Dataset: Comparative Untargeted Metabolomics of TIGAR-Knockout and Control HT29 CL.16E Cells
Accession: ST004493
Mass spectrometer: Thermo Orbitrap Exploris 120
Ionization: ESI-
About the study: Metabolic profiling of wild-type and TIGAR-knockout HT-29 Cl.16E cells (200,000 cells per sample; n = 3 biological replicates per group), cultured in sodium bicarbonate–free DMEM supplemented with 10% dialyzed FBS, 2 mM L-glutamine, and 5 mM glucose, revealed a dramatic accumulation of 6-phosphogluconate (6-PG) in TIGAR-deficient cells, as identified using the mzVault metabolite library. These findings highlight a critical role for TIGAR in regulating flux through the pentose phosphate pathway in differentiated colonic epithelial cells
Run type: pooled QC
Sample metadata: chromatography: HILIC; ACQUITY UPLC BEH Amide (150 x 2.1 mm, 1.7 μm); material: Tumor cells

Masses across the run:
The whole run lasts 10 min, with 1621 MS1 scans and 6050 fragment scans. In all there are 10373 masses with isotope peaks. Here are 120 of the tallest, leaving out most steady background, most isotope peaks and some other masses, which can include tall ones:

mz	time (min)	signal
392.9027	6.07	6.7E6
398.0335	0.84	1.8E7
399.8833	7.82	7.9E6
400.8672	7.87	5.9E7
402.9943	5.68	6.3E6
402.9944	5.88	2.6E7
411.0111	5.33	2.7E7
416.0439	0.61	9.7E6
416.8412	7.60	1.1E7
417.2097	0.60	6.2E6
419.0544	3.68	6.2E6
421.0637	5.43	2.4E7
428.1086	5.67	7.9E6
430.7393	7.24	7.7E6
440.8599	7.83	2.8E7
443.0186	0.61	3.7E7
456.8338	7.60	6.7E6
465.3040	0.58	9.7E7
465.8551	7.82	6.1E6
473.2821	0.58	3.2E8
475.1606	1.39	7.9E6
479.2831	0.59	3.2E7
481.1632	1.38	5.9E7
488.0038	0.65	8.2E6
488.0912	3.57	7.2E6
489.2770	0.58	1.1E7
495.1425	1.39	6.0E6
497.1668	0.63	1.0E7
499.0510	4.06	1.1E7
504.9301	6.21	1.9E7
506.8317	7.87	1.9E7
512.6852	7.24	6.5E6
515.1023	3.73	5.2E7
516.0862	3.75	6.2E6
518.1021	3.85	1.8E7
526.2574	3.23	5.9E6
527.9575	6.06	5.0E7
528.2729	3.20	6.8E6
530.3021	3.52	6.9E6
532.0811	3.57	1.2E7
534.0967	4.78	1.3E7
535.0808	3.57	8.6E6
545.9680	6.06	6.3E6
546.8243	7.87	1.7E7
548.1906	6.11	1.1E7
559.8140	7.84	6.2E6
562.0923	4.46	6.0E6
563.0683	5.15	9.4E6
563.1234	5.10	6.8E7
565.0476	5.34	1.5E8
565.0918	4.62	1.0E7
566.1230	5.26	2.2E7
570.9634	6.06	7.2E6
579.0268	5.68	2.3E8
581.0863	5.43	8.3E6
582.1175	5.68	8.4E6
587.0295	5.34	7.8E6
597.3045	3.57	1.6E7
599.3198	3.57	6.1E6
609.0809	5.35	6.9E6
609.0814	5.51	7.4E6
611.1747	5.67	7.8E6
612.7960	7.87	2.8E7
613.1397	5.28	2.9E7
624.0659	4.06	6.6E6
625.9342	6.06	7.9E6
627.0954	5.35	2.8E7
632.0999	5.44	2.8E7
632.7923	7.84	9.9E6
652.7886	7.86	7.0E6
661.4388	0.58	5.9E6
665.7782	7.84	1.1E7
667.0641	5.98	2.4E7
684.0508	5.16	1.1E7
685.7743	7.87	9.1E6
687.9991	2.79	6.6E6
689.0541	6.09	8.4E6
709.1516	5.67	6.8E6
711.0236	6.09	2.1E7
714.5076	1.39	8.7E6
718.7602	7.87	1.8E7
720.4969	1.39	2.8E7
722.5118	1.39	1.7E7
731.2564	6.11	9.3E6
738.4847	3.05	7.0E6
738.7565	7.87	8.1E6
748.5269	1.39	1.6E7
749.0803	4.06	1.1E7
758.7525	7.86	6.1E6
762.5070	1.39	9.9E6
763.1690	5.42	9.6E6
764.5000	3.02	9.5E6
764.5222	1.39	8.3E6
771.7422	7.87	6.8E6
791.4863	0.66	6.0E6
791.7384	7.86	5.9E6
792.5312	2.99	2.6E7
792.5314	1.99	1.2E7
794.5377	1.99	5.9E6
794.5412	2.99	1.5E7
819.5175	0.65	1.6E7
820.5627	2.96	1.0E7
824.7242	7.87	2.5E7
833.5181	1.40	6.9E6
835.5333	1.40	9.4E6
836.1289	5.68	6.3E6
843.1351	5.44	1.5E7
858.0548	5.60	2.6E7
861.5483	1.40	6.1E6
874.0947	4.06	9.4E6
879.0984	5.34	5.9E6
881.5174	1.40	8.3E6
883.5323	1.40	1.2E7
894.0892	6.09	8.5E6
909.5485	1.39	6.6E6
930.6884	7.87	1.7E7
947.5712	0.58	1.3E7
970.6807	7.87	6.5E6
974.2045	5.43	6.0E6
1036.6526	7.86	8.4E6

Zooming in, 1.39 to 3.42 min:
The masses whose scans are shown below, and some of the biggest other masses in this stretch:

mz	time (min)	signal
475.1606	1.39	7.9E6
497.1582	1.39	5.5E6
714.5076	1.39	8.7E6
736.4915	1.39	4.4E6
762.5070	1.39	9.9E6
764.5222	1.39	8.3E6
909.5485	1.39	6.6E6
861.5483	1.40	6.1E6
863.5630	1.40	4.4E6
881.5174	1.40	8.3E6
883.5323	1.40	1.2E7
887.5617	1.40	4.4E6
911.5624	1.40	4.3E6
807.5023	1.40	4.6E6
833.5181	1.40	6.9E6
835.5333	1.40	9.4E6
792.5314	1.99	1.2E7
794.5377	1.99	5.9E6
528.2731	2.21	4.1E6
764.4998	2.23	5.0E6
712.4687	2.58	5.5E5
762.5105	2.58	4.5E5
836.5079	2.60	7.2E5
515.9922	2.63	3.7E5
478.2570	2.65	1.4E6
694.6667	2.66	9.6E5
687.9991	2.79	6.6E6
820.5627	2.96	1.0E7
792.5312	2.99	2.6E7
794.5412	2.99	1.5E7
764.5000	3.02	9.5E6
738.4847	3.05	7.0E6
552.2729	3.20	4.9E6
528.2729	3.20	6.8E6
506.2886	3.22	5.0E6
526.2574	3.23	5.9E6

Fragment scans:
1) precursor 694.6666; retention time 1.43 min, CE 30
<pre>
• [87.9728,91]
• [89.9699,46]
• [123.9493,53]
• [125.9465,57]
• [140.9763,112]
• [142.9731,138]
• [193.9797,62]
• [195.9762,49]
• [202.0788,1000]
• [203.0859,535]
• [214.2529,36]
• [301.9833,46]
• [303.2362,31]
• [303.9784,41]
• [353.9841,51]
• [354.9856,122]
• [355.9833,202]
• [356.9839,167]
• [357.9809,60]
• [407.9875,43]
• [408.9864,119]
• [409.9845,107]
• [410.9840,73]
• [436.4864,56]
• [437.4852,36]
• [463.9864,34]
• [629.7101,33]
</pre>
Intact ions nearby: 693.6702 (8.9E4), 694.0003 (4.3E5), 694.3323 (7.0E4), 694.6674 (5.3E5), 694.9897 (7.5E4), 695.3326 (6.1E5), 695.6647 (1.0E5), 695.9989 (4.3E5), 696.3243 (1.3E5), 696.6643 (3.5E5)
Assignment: Reads as inorganic or metal-containing ion. The spectrum may be mixed.

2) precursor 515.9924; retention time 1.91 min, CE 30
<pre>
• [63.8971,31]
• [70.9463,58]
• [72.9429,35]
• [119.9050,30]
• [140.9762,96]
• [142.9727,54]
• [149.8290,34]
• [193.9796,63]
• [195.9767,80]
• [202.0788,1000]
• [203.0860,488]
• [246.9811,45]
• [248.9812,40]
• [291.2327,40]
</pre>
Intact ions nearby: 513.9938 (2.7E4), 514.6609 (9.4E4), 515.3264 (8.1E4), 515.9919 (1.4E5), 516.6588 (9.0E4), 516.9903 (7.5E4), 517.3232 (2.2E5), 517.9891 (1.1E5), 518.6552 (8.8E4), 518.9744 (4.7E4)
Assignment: Likely copper adduct ion: CuC15H16N3O12Na-. The spectrum may be mixed.

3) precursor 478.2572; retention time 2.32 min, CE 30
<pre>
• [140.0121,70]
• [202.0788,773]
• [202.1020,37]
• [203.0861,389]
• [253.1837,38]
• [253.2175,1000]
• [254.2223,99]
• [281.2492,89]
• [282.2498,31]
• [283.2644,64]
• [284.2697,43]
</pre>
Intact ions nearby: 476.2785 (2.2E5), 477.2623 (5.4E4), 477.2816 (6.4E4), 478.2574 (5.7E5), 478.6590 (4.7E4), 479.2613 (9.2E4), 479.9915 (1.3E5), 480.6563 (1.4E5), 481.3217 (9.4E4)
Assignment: Likely formula C22H42NO8P ([M-H]-, ion C22H41NO8P-).
Annotated peaks: 140.0121 C2H7NO4P- | 253.2175 C16H29O2- | 281.2492 C18H33O2- | 283.2644 C18H35O2-
Candidates for C22H42NO8P [M-H]-, with the chance of each: CCCCCCC=CCCCCCCCC(=O)OCC(COP(=O)(O)OCCN)OC=O (in silico) (0.09) | CCCCCCC=CCCCCCCCC(=O)OC(COC=O)COP(=O)(O)OCCN (in silico) (0.06) | something else (0.85)

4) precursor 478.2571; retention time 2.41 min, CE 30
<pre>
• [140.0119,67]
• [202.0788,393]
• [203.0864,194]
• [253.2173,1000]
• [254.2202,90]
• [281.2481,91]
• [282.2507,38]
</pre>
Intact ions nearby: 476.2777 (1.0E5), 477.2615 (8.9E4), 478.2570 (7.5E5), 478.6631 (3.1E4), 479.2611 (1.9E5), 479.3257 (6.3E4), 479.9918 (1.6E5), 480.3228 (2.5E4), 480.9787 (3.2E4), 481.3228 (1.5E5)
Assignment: Likely formula C22H42NO8P ([M-H]-, ion C22H41NO8P-).
Annotated peaks: 140.0119 C2H7NO4P- | 253.2173 C16H29O2- | 281.2481 C18H33O2-
Candidates for C22H42NO8P [M-H]-, with the chance of each: CCCCCCC=CCCCCCCCC(=O)OCC(COP(=O)(O)OCCN)OC=O (in silico) (0.09) | CCCCCCC=CCCCCCCCC(=O)OC(COC=O)COP(=O)(O)OCCN (in silico) (0.06) | something else (0.85)

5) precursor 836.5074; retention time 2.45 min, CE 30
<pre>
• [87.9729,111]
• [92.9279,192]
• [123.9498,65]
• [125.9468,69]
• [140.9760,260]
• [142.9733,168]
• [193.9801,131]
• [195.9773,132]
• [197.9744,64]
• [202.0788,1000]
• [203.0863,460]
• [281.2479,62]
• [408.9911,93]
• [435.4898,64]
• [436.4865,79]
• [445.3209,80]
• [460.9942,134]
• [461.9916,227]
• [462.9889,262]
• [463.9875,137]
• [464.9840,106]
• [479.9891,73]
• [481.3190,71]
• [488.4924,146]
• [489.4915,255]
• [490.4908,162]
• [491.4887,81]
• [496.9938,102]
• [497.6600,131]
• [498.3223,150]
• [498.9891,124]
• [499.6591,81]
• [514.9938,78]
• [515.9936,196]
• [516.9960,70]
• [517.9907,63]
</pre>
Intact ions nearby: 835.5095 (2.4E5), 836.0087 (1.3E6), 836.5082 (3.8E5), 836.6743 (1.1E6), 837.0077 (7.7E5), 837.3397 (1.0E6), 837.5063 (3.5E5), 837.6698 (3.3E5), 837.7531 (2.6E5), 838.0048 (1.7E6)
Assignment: Tentatively the lipid PE O-36:5 (C41H74NO7P, [M+CF3COO]-). This ion alone may not settle the call. The spectrum may be mixed.
Annotated peaks: 140.9760 C2H3FO4P- | 281.2479 C18H33O2- | 498.3223 C27H45FNO6-

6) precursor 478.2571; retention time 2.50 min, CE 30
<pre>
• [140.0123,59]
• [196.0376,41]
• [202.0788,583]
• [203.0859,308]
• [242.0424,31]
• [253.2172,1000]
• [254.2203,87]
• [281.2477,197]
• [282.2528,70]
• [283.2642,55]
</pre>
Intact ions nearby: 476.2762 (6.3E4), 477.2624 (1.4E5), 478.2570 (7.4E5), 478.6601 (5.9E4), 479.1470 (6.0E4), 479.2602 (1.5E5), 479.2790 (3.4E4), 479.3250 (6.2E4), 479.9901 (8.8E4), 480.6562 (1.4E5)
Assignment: Likely formula C22H42NO8P ([M-H]-, ion C22H41NO8P-).
Annotated peaks: 140.0123 C2H7NO4P- | 196.0376 C5H11NO5P- | 253.2172 C16H29O2- | 281.2477 C18H33O2- | 283.2642 C18H35O2-
Candidates for C22H42NO8P [M-H]-, with the chance of each: CCCCCCC=CCCCCCCCC(=O)OCC(COP(=O)(O)OCCN)OC=O (in silico) (0.09) | CCCCCCC=CCCCCCCCC(=O)OC(COC=O)COP(=O)(O)OCCN (in silico) (0.06) | something else (0.85)

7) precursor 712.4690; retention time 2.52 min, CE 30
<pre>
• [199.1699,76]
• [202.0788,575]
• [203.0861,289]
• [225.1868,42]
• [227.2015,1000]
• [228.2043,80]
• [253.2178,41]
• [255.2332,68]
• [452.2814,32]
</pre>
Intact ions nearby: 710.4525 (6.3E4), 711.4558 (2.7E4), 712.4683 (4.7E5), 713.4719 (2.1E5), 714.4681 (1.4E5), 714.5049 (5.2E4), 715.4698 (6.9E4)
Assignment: Tentatively the lipid PC 28:0 (C36H72NO8P, [M+Cl]-).
Annotated peaks: 199.1699 C12H23O2- | 225.1868 C14H25O2- | 227.2015 C14H27O2- | 253.2178 C16H29O2- | 255.2332 C16H31O2-

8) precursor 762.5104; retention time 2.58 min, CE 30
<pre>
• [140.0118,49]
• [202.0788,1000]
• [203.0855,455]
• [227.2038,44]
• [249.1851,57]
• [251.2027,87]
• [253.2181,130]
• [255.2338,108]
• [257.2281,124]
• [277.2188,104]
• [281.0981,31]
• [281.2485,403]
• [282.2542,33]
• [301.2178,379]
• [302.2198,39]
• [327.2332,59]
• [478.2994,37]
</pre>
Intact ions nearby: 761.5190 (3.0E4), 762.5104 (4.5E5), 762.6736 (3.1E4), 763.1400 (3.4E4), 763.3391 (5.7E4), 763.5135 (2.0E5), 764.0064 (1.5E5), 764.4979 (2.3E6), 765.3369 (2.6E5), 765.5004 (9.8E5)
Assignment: phosphatidylethanolamine; PE 18:1_20:5; C43H74NO8P; [M-H]-.
Annotated peaks: 140.0118 C2H7NO4P- | 249.1851 C16H25O2- | 251.2027 C16H27O2- | 253.2181 C16H29O2- | 255.2338 C16H31O2- | 257.2281 C19H29- | 281.2485 C18H33O2- | 301.2178 C20H29O2- | 327.2332 C22H31O2-

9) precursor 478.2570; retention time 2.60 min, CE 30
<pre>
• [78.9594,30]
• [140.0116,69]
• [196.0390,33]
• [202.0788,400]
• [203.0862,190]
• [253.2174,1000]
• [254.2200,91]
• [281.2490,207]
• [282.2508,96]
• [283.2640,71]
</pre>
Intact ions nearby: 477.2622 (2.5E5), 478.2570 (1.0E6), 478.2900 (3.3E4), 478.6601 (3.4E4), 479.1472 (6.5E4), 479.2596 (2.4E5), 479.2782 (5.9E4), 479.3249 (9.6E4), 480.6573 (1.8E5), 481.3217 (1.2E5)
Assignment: Likely formula C22H42NO8P ([M-H]-, ion C22H41NO8P-). Likely class: Glycerophospholipids.
Annotated peaks: 140.0116 C2H7NO4P- | 253.2174 C16H29O2- | 281.2490 C18H33O2- | 283.2640 C18H35O2-
Candidates for C22H42NO8P [M-H]-, with the chance of each: CCCCCCC=CCCCCCCCC(=O)OCC(COP(=O)(O)OCCN)OC=O (in silico) (0.09) | CCCCCCC=CCCCCCCCC(=O)OC(COC=O)COP(=O)(O)OCCN (in silico) (0.06) | something else (0.85)

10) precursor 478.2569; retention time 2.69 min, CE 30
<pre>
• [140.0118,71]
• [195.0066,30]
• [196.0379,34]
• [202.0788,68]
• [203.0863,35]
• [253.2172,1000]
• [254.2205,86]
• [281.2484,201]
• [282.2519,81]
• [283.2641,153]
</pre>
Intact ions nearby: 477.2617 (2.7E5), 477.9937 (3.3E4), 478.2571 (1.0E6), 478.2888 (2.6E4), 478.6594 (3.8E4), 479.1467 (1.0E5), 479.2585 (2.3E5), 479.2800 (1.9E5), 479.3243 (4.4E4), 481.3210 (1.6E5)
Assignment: Likely formula C22H42NO8P ([M-H]-, ion C22H41NO8P-).
Annotated peaks: 140.0118 C2H7NO4P- | 253.2172 C16H29O2- | 281.2484 C18H33O2- | 283.2641 C18H35O2-
Candidates for C22H42NO8P [M-H]-, with the chance of each: CCCCCCC=CCCCCCCCC(=O)OCC(COP(=O)(O)OCCN)OC=O (in silico) (0.09) | CCCCCCC=CCCCCCCCC(=O)OC(COC=O)COP(=O)(O)OCCN (in silico) (0.06) | something else (0.85)

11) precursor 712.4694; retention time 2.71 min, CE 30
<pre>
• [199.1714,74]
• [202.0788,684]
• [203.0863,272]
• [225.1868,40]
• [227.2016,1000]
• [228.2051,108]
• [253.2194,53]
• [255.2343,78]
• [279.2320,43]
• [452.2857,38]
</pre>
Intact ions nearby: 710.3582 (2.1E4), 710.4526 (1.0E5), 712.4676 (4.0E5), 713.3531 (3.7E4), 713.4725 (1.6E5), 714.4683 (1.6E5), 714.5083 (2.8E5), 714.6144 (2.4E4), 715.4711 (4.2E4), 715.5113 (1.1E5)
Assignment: Tentatively the lipid PC 28:0 (C36H72NO8P, [M+Cl]-).
Annotated peaks: 227.2016 C14H27O2- | 279.2320 C18H31O2-

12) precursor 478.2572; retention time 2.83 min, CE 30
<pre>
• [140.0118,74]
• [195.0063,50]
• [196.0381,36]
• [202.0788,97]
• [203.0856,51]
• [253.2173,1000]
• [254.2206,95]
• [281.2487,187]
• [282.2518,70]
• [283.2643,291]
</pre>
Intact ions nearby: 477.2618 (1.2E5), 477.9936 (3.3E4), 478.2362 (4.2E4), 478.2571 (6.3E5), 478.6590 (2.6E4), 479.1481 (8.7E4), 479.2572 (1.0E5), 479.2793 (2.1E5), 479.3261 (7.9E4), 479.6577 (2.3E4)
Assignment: Likely formula C22H42NO8P ([M-H]-, ion C22H41NO8P-).
Annotated peaks: 140.0118 C2H7NO4P- | 195.0063 C5H8O6P- | 253.2173 C16H29O2- | 281.2487 C18H33O2- | 283.2643 C18H35O2-
Candidates for C22H42NO8P [M-H]-, with the chance of each: CCCCCCC=CCCCCCCCC(=O)OCC(COP(=O)(O)OCCN)OC=O (in silico) (0.09) | CCCCCCC=CCCCCCCCC(=O)OC(COC=O)COP(=O)(O)OCCN (in silico) (0.06) | something else (0.85)

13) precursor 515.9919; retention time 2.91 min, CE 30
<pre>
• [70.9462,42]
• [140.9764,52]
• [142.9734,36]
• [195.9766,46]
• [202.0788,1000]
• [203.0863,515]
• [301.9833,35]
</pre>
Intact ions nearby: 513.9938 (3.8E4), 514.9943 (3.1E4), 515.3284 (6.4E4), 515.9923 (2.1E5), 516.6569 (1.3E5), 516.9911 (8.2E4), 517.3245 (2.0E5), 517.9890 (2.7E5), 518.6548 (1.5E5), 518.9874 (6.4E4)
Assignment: Likely copper adduct ion: CuC15H16N3O12Na-.

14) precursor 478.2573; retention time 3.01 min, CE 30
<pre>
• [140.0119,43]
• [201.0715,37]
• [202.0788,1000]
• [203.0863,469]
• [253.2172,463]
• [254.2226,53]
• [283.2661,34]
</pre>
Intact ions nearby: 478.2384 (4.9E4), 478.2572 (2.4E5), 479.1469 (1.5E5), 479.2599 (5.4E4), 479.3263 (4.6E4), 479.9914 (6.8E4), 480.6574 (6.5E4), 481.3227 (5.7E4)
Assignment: Likely formula C22H42NO8P ([M-H]-, ion C22H41NO8P-).
Annotated peaks: 140.0119 C2H7NO4P- | 253.2172 C16H29O2-
Candidates for C22H42NO8P [M-H]-, with the chance of each: CCCCCCC=CCCCCCCCC(=O)OCC(COP(=O)(O)OCCN)OC=O (in silico) (0.09) | CCCCCCC=CCCCCCCCC(=O)OC(COC=O)COP(=O)(O)OCCN (in silico) (0.06) | something else (0.85)

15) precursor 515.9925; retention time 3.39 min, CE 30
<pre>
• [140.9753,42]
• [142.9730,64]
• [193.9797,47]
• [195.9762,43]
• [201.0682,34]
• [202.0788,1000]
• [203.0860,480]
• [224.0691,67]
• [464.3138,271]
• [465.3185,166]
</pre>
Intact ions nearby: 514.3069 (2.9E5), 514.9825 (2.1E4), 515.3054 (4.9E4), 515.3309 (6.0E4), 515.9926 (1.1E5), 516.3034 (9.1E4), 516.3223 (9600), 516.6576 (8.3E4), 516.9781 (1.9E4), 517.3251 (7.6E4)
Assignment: Likely copper adduct ion: CuC15H16N3O12Na-. The spectrum may be mixed.

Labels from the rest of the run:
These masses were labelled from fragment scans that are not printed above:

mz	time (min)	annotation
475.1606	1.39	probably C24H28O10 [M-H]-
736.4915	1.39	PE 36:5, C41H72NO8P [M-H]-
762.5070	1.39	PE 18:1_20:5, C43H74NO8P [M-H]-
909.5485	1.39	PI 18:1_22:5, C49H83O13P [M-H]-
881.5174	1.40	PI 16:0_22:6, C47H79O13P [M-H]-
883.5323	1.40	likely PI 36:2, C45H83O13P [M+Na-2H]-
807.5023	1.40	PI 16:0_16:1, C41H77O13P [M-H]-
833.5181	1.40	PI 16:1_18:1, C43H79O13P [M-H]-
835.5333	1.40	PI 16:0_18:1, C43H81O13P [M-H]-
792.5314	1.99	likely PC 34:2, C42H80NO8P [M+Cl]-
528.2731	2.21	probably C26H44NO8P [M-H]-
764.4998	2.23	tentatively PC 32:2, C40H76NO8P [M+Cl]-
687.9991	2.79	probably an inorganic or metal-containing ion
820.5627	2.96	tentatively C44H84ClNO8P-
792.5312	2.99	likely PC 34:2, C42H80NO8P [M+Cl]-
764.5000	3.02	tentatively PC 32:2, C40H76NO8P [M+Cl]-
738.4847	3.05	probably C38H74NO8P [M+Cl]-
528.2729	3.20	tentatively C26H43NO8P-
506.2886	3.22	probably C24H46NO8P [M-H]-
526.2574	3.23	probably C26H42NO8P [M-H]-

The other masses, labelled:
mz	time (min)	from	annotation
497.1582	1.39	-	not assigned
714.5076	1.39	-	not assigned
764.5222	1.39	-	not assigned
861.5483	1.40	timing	probably [M-H]- of the molecule that gives 883.5323 (likely PI 36:2)
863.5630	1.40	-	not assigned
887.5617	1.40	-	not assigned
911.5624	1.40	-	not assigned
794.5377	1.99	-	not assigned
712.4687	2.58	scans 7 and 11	tentatively PC 28:0, C36H72NO8P [M+Cl]-
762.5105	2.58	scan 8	PE 18:1_20:5, C43H74NO8P [M-H]-
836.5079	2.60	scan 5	tentatively PE O-36:5, C41H74NO7P [M+CF3COO]- (the spectrum may be mixed)
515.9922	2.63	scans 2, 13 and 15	probably a copper adduct ion
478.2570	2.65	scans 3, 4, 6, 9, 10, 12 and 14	probably C22H42NO8P [M-H]-
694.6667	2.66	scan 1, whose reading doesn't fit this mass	not assigned
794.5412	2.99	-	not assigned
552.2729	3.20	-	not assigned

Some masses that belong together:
- At 1.40 min, 2 masses probably come from one molecule, likely PI 36:2 (C45H83O13P): 883.5323 [M+Na-2H]- and 861.5483 [M-H]-.